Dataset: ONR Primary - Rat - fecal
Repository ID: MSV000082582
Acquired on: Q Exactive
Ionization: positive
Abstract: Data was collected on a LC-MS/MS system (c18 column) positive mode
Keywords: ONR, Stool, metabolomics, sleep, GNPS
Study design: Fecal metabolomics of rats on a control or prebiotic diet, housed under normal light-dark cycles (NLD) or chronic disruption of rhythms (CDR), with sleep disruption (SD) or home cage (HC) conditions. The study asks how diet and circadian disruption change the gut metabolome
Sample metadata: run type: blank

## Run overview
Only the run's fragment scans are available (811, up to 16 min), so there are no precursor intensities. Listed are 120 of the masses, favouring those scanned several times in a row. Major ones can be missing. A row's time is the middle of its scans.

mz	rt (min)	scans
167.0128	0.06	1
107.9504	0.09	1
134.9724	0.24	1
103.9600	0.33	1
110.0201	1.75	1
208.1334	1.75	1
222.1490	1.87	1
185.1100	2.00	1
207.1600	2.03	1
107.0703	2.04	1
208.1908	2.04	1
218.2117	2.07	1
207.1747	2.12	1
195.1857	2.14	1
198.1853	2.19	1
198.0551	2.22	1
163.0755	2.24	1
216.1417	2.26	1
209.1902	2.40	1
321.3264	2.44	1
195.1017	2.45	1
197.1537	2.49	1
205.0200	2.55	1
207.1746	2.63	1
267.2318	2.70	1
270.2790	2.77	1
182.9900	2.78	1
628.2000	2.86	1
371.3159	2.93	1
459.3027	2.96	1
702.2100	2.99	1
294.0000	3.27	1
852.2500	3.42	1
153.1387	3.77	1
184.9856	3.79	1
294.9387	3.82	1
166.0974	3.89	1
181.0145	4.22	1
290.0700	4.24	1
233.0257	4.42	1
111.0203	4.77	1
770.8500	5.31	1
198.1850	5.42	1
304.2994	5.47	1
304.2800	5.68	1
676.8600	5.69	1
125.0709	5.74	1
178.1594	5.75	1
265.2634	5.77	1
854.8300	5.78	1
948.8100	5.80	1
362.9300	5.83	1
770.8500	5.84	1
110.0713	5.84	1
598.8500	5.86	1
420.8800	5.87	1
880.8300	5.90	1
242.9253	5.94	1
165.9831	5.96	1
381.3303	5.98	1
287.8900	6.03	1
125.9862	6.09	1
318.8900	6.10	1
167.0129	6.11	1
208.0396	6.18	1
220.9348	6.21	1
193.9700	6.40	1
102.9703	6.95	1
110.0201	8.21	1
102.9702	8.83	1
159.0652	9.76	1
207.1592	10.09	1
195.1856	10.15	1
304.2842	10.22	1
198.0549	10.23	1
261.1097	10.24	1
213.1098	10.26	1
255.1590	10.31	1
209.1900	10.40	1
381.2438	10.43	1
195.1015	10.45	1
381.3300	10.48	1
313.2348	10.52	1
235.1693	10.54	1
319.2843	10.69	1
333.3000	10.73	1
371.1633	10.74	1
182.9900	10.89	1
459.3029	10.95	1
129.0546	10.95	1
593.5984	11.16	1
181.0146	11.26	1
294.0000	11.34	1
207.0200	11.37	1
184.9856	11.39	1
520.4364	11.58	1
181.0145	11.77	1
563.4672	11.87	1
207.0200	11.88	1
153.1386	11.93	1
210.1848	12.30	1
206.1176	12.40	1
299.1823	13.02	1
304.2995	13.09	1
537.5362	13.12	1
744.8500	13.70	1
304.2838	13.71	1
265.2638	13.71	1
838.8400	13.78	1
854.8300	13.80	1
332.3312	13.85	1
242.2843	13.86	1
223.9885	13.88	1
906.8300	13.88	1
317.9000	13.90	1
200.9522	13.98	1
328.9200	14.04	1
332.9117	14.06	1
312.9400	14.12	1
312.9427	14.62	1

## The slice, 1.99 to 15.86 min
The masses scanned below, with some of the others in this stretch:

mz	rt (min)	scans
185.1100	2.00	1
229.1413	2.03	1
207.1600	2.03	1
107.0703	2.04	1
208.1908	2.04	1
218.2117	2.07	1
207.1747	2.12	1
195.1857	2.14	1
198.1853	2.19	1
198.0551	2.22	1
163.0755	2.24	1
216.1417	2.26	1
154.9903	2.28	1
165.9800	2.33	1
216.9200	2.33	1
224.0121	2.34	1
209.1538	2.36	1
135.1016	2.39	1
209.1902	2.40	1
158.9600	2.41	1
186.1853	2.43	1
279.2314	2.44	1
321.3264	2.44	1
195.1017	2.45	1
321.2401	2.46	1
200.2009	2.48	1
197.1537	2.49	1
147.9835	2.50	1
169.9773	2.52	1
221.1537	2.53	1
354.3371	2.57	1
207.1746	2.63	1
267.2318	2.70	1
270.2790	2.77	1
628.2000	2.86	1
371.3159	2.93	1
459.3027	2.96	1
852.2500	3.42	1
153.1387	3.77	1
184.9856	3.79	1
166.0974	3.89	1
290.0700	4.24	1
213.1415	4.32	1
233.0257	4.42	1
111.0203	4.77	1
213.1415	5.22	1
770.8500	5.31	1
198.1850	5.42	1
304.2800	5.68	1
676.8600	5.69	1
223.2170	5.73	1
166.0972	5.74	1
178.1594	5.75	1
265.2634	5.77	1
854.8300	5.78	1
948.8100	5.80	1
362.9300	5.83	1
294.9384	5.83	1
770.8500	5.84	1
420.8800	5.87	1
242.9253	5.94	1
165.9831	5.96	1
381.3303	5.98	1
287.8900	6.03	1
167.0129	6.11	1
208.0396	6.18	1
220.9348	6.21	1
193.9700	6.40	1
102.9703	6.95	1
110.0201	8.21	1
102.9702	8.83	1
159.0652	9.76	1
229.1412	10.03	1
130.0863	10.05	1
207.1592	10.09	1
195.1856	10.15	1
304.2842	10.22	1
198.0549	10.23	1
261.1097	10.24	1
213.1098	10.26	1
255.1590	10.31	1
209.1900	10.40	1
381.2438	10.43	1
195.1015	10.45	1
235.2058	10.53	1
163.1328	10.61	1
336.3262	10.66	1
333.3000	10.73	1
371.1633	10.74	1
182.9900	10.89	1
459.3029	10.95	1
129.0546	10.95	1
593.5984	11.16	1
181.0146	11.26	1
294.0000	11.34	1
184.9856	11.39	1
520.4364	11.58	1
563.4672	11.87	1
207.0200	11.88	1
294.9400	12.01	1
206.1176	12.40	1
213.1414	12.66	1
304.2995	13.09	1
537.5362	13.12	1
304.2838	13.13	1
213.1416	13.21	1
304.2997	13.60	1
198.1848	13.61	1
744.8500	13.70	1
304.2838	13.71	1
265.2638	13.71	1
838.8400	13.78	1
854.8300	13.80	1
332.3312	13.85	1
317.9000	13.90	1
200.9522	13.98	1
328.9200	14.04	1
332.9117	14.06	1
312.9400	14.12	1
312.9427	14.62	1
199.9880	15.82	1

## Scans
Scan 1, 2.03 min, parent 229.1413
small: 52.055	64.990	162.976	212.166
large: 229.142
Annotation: Ion formula probably C10H22NaO4+. This ion alone may not settle the call.

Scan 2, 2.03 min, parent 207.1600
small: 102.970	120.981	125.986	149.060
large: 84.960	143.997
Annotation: Ion formula probably C10H23O4+. A better scan would help confirm this. Some main peaks are unassigned, so the spectrum may be mixed.

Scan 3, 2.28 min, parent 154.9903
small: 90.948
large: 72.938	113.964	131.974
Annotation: Reads as inorganic or metal-containing ion.

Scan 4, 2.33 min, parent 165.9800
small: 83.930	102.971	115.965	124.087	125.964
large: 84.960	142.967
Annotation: Reads as inorganic or metal-containing ion.

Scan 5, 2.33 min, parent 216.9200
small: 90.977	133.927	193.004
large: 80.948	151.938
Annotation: Reads as inorganic or metal-containing ion.

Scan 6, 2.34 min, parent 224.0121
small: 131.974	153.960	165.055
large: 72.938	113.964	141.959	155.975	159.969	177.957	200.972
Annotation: Reads as inorganic or metal-containing ion.

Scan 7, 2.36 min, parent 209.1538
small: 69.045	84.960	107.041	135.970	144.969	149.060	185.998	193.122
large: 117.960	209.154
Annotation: Ion formula probably C13H21O2+. This ion alone may not settle the call.

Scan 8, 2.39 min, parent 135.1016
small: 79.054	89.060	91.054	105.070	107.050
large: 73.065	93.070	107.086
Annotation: Likely 2-(2-Ethoxyethoxy)ethanol, CCOCCOCCO (C6H14O3, [M+H]+).

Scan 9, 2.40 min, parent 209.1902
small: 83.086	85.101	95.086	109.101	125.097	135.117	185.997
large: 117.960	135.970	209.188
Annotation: Ion formula probably C14H25O+. Some main peaks are unassigned, so the spectrum may be mixed.

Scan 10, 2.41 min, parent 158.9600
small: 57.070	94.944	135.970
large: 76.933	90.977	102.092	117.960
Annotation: Reads as inorganic or metal-containing ion.

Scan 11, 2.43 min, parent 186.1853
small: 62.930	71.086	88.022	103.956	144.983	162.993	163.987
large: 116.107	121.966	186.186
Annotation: Likely formula C11H23NO ([M+H]+, ion C11H24NO+).

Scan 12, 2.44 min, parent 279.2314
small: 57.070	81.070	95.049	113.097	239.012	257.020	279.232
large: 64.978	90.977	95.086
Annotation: Ion formula C18H31O2+; adduct and structure open. A better scan would help confirm this.

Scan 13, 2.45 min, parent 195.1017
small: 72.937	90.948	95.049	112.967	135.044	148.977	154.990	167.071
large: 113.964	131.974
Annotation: Ion formula probably C11H15O3+. Some main peaks are unassigned, so the spectrum may be mixed.

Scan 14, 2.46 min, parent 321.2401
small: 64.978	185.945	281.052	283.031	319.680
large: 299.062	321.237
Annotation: Reads as siloxane background ion.

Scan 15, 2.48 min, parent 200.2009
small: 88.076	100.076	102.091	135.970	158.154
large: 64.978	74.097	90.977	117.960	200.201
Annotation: Likely formula C12H25NO ([M+H]+, ion C12H26NO+).

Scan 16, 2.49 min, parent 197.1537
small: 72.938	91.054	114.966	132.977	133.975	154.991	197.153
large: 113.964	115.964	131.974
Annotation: Reads as inorganic or metal-containing ion.

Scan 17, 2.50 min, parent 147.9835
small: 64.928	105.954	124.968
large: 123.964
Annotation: Reads as inorganic or metal-containing ion.

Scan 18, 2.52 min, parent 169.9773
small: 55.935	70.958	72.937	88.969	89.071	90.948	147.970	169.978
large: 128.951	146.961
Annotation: Reads as inorganic or metal-containing ion.

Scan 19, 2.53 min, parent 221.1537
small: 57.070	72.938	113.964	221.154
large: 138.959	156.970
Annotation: Ion formula C14H21O2+; adduct and structure open. A better scan would help confirm this. Some main peaks are unassigned, so the spectrum may be mixed.

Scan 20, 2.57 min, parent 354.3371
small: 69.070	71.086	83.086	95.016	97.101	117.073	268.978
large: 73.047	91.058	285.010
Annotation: Ion formula probably C22H44NO2+. Some main peaks are unassigned, so the spectrum may be mixed.

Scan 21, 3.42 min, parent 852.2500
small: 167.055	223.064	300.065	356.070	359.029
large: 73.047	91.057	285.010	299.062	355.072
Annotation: Reads as siloxane background ion.

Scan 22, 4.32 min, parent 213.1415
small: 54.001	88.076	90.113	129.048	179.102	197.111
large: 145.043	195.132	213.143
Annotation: Precursor loses H2O to 195.132.

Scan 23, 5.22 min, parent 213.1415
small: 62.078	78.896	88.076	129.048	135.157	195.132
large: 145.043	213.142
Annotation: Precursor loses H2O to 195.132.

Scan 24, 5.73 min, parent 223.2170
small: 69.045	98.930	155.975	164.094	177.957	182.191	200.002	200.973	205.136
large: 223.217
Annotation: Ion formula probably C14H27N2+. This ion alone may not settle the call.

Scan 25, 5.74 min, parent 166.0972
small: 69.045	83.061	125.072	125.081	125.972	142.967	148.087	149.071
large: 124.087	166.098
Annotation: Likely formula C8H11N3O ([M+H]+, ion C8H12N3O+).
Peak formulas, by exact mass: m/z 166.098 C8H12N3O+ precursor | m/z 149.071 C8H9N2O+ (loss of NH3) | m/z 148.087 C8H10N3+ (loss of H2O) | m/z 124.087 C6H10N3+ (loss of C2H2O) | m/z 83.061 C4H7N2+ (loss of C4H5NO) | m/z 69.045 C3H5N2+ (loss of C5H7NO)
Ranked candidates for C8H11N3O [M+H]+: N-(2,5-dimethylpyrimidin-4-yl)acetamide, CC(=O)Nc1nc(C)ncc1C (in silico) 9% | CC(=O)Nc1cnc(C)nc1C (in silico) 4% | CC(=O)Nc1nc(C)cnc1C (in silico) 4% | something else 83%

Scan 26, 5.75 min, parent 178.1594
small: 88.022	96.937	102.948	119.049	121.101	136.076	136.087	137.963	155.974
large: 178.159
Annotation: Ion formula probably C12H20N+.

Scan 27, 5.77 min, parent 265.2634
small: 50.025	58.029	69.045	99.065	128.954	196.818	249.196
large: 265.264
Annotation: No confident match or formula.

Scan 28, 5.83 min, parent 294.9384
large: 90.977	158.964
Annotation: Reads as salt cluster ion.

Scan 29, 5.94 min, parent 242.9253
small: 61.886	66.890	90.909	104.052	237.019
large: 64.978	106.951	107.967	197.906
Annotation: Reads as inorganic or metal-containing ion.

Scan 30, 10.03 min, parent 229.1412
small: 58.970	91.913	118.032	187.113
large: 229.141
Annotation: Ion formula C10H22NaO4+; adduct and structure open. This ion alone may not settle the call.

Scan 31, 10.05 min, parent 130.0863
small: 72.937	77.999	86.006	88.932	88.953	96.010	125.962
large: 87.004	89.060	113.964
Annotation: Ion formula probably C6H12NO2+. Some main peaks are unassigned, so the spectrum may be mixed.

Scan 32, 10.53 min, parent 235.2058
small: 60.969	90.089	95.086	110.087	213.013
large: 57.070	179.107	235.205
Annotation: Ion formula C16H27O+; adduct and structure open. A better scan would help confirm this.

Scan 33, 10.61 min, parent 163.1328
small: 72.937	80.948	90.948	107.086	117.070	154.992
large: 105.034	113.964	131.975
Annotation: Unknown.

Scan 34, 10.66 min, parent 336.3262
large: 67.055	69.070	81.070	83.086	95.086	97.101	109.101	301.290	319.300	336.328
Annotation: A weak lead: FA 22:2 amide, C22H41NO, [M+H]+.
Peak formulas, by exact mass: m/z 336.328 C22H42NO+ precursor | m/z 319.300 C22H39O+ (loss of NH3) | m/z 301.290 C22H37+ (loss of H2O + NH3) | m/z 109.101 C8H13+ | m/z 97.101 C7H13+ | m/z 95.086 C7H11+ | m/z 83.086 C6H11+ | m/z 81.070 C6H9+ | m/z 69.070 C5H9+ | m/z 67.055 C5H7+

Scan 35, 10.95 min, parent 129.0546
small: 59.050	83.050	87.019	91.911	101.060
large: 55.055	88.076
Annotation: Ion formula C6H9O3+; adduct and structure open. Some main peaks are unassigned, so the spectrum may be mixed.

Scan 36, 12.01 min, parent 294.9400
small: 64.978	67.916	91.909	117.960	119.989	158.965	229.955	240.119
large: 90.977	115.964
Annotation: Reads as salt cluster ion.

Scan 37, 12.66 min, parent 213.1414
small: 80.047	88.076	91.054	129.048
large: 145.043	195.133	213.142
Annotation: Not annotated.

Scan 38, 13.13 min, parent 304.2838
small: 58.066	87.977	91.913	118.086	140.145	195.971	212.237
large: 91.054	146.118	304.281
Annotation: Candidate ion formulas, none certain: C17H38NO3+, score 0.78. Assuming C17H38NO3+: assigned product ions: 212.237 C14H30N+, 146.118 C7H16NO2+, 118.086 C5H12NO2+, 91.054 C7H7+, 58.066 C3H8N+.

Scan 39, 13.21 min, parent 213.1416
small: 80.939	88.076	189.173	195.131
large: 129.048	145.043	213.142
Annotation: Precursor loses H2O to 195.131.

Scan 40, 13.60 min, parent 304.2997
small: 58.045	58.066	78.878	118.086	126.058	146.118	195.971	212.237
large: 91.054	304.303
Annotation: Unknown.

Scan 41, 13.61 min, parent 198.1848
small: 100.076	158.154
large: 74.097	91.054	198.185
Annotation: Likely formula C12H23NO ([M+H]+, ion C12H24NO+).
Peak formulas, by exact mass: m/z 198.185 C12H24NO+ precursor | m/z 158.154 C9H20NO+ (loss of C3H4) | m/z 100.076 C5H10NO+ (loss of C7H14) | m/z 91.054 C7H7+ | m/z 74.097 C4H12N+ (loss of C8H12O)

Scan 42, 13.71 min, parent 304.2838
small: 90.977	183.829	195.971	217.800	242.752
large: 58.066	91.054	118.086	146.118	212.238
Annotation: Likely formula C17H37NO3 ([M+H]+, ion C17H38NO3+). A better scan would help confirm this.
Peak formulas, by exact mass: m/z 212.238 C14H30N+ (loss of C3H8O3) | m/z 146.118 C7H16NO2+ (loss of C10H22O) | m/z 118.086 C5H12NO2+ (loss of C12H26O) | m/z 91.054 C7H7+ | m/z 58.066 C3H8N+
Ranked candidates for C17H37NO3 [M+H]+: 2-[3-decoxypropyl(2-hydroxyethyl)amino]ethanol, CCCCCCCCCCOCCCN(CCO)CCO 29% | 2-[2-hydroxyethyl-[3-(8-methylnonoxy)propyl]amino]ethanol, CC(C)CCCCCCCOCCCN(CCO)CCO 8% | something else 63%

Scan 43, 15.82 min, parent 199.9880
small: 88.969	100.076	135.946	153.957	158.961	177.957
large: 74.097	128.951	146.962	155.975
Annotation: Reads as inorganic or metal-containing ion.

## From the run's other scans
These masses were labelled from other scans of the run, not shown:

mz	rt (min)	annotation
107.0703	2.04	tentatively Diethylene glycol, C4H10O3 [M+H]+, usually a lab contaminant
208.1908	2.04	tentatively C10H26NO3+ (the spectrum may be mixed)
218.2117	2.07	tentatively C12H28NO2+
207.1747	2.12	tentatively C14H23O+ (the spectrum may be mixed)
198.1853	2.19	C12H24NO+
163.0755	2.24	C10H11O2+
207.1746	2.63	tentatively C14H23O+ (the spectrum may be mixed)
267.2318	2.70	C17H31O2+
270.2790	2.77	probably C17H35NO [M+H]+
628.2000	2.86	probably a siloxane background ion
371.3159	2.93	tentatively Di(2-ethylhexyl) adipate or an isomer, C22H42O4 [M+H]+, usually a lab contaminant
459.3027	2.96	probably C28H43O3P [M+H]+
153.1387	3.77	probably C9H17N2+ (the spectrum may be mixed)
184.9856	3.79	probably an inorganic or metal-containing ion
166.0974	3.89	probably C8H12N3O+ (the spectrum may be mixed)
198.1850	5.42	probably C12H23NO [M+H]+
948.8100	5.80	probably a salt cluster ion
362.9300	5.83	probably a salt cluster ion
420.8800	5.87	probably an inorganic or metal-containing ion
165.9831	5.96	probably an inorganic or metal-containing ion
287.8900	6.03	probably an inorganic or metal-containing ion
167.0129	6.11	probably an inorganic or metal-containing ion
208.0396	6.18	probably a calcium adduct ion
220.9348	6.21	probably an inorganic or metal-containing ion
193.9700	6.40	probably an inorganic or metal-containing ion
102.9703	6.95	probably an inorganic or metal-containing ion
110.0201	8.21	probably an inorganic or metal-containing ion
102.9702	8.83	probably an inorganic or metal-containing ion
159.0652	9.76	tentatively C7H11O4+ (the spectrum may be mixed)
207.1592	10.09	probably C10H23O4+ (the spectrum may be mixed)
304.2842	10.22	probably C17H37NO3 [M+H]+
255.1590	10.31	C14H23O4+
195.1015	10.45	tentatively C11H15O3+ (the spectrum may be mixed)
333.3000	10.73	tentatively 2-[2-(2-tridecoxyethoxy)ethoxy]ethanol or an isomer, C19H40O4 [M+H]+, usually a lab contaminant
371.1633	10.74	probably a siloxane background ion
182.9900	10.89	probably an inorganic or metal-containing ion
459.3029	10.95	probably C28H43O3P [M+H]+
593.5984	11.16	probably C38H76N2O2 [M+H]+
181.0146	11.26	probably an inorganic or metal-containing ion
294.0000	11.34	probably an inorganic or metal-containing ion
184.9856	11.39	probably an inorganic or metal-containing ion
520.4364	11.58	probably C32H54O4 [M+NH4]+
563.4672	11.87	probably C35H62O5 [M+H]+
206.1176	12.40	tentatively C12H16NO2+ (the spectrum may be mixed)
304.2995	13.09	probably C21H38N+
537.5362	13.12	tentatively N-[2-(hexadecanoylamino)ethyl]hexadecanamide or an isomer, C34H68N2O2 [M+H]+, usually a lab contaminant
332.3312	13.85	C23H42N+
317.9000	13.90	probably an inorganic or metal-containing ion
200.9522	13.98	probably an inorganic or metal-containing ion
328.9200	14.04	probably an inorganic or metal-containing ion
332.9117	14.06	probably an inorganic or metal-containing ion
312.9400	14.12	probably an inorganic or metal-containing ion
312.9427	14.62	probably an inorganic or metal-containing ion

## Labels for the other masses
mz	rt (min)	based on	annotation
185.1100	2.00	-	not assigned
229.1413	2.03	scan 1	tentatively C10H22NaO4+
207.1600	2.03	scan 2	tentatively C10H23O4+ (the spectrum may be mixed)
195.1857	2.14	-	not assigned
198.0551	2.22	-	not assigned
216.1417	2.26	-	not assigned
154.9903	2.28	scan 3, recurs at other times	probably an inorganic or metal-containing ion (perhaps background, or a peak's tail)
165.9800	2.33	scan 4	probably an inorganic or metal-containing ion
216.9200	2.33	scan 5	probably an inorganic or metal-containing ion
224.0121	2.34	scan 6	probably an inorganic or metal-containing ion
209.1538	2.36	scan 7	tentatively C13H21O2+
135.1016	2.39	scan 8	likely 2-(2-Ethoxyethoxy)ethanol, C6H14O3 [M+H]+, usually a lab contaminant
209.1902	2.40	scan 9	tentatively C14H25O+ (the spectrum may be mixed)
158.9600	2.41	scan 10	probably an inorganic or metal-containing ion
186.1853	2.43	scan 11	probably C11H23NO [M+H]+
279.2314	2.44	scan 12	probably C18H31O2+
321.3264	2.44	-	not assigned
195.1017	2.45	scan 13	tentatively C11H15O3+ (the spectrum may be mixed)
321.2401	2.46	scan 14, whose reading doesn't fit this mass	not assigned
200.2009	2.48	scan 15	probably C12H25NO [M+H]+
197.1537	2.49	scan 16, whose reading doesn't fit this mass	not assigned
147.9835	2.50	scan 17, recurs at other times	probably an inorganic or metal-containing ion (perhaps background, or a peak's tail)
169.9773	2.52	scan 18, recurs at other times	probably an inorganic or metal-containing ion (perhaps background, or a peak's tail)
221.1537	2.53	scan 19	probably C14H21O2+ (the spectrum may be mixed)
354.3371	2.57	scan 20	tentatively C22H44NO2+ (the spectrum may be mixed)
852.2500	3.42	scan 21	probably a siloxane background ion
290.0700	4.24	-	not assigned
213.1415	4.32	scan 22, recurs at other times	not assigned (perhaps background, or a peak's tail)
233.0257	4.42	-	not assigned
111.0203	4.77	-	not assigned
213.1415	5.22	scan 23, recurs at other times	not assigned (perhaps background, or a peak's tail)
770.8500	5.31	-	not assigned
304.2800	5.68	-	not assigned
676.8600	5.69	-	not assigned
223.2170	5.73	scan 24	tentatively C14H27N2+
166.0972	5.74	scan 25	probably C8H11N3O [M+H]+
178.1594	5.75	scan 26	tentatively C12H20N+
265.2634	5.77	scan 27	not assigned
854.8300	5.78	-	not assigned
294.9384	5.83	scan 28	probably a salt cluster ion
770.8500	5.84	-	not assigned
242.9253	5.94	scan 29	probably an inorganic or metal-containing ion
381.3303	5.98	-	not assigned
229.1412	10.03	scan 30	probably C10H22NaO4+
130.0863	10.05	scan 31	tentatively C6H12NO2+ (the spectrum may be mixed)
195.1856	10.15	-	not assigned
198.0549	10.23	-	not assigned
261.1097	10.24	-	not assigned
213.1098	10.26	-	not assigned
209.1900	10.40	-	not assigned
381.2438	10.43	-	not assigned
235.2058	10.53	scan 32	probably C16H27O+
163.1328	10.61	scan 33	not assigned
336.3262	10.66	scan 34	tentatively FA 22:2 amide, C22H41NO [M+H]+, usually a lab contaminant
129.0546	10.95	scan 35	probably C6H9O3+ (the spectrum may be mixed)
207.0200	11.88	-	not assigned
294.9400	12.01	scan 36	probably a salt cluster ion
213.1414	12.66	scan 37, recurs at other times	not assigned (perhaps background, or a peak's tail)
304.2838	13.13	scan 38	not assigned
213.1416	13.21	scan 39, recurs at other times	not assigned (perhaps background, or a peak's tail)
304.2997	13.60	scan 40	not assigned
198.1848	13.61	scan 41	probably C12H23NO [M+H]+
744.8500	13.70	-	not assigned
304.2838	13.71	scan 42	probably C17H37NO3 [M+H]+
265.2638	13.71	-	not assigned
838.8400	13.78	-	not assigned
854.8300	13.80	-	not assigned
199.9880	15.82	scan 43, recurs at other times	probably an inorganic or metal-containing ion (perhaps background, or a peak's tail)